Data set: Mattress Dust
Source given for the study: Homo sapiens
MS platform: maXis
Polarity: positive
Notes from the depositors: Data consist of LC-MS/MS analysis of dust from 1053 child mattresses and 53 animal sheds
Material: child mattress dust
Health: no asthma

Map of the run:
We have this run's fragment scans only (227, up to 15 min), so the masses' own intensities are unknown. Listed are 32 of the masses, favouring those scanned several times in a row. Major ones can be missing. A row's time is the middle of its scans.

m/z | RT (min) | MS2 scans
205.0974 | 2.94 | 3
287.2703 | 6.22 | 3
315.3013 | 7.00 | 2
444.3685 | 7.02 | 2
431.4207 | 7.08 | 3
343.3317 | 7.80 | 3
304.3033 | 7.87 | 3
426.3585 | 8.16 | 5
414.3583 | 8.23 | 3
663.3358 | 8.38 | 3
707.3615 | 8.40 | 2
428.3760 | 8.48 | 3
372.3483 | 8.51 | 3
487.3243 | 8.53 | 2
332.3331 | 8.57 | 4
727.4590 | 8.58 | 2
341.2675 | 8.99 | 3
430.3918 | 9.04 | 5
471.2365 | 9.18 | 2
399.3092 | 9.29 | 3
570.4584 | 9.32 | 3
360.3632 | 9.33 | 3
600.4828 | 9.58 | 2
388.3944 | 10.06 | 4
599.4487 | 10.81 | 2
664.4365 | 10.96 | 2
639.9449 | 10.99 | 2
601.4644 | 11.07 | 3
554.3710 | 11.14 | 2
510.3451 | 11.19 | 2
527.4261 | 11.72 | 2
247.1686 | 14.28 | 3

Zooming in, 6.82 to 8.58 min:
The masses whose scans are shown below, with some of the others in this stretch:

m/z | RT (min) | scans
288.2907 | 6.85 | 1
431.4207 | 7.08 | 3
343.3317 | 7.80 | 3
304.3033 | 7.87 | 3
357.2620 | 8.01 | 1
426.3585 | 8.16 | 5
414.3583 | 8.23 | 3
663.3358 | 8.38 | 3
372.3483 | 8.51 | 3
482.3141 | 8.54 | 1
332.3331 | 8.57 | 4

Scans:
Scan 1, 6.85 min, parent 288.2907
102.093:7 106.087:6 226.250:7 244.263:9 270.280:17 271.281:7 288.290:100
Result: Best ion formula, uncertain: C17H38NO2+. A better scan would help confirm this. Estimated probability 0.73.
Chance of each structure for C17H34O2 [M+NH4]+: 0.19 Methyl hexadecanoate, CCCCCCCCCCCCCCCC(=O)OC | 0.03 FA 17:0, CCCCCCCCCCCCCCCCC(=O)O | 0.78 none of these
Peaks: 288.290 C17H38NO2+ precursor | 270.280 C17H36NO+ | 244.263 C15H34NO+ | 106.087 C4H12NO2+ | 102.093 C5H12NO+

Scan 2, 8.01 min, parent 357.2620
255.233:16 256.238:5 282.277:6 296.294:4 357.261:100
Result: Best ion formula, uncertain: C20H37O5+. Estimated probability 0.51.
Chance of each structure for C20H36O5 [M+H]+: 0.11 PGF1alpha (LMFA03010137), CCCCCC(O)C=CC1C(O)CC(O)C1CCCCCCC(=O)O | 0.89 none of these
Peaks: 357.261 C20H37O5+ precursor | 255.233 C16H31O2+

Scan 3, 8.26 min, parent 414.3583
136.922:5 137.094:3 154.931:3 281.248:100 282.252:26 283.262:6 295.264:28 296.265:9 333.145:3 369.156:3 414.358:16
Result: Best ion formula, uncertain: C24H48NO4+. Estimated probability 0.66.
Chance of each structure for C24H48NO4 [M]+: 0.13 2-(3-acetyloxyheptadecanoyloxy)ethyl-trimethylazanium, CCCCCCCCCCCCCCC(CC(=O)OCC[N+](C)(C)C)OC(C)=O | 0.05 CCCCCCCCCCCCCC(CC(=O)OCC[N+](C)(C)C)OC(=O)CC | 0.82 none of these
Peaks: 414.358 C24H48NO4+ precursor | 295.264 C19H35O2+ | 283.262 C18H35O2+ | 281.248 C18H33O2+

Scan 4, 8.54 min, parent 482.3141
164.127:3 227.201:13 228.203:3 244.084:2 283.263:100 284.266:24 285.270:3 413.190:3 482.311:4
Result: Candidate ion formulas, none certain: C23H50NO5P2+, score 0.10. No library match.

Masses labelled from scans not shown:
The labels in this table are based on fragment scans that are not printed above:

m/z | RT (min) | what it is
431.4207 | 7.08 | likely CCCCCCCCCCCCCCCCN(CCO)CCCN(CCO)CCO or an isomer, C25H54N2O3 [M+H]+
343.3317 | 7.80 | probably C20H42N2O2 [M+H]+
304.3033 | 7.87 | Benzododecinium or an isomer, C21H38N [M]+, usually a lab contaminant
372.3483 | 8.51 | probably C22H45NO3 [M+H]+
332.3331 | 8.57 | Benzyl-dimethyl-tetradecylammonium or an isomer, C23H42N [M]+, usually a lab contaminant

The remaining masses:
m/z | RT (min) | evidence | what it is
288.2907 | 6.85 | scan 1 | tentatively C17H38NO2+
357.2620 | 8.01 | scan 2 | tentatively C20H37O5+
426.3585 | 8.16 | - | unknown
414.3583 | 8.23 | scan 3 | tentatively C24H48NO4+
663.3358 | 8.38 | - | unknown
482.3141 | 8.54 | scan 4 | unknown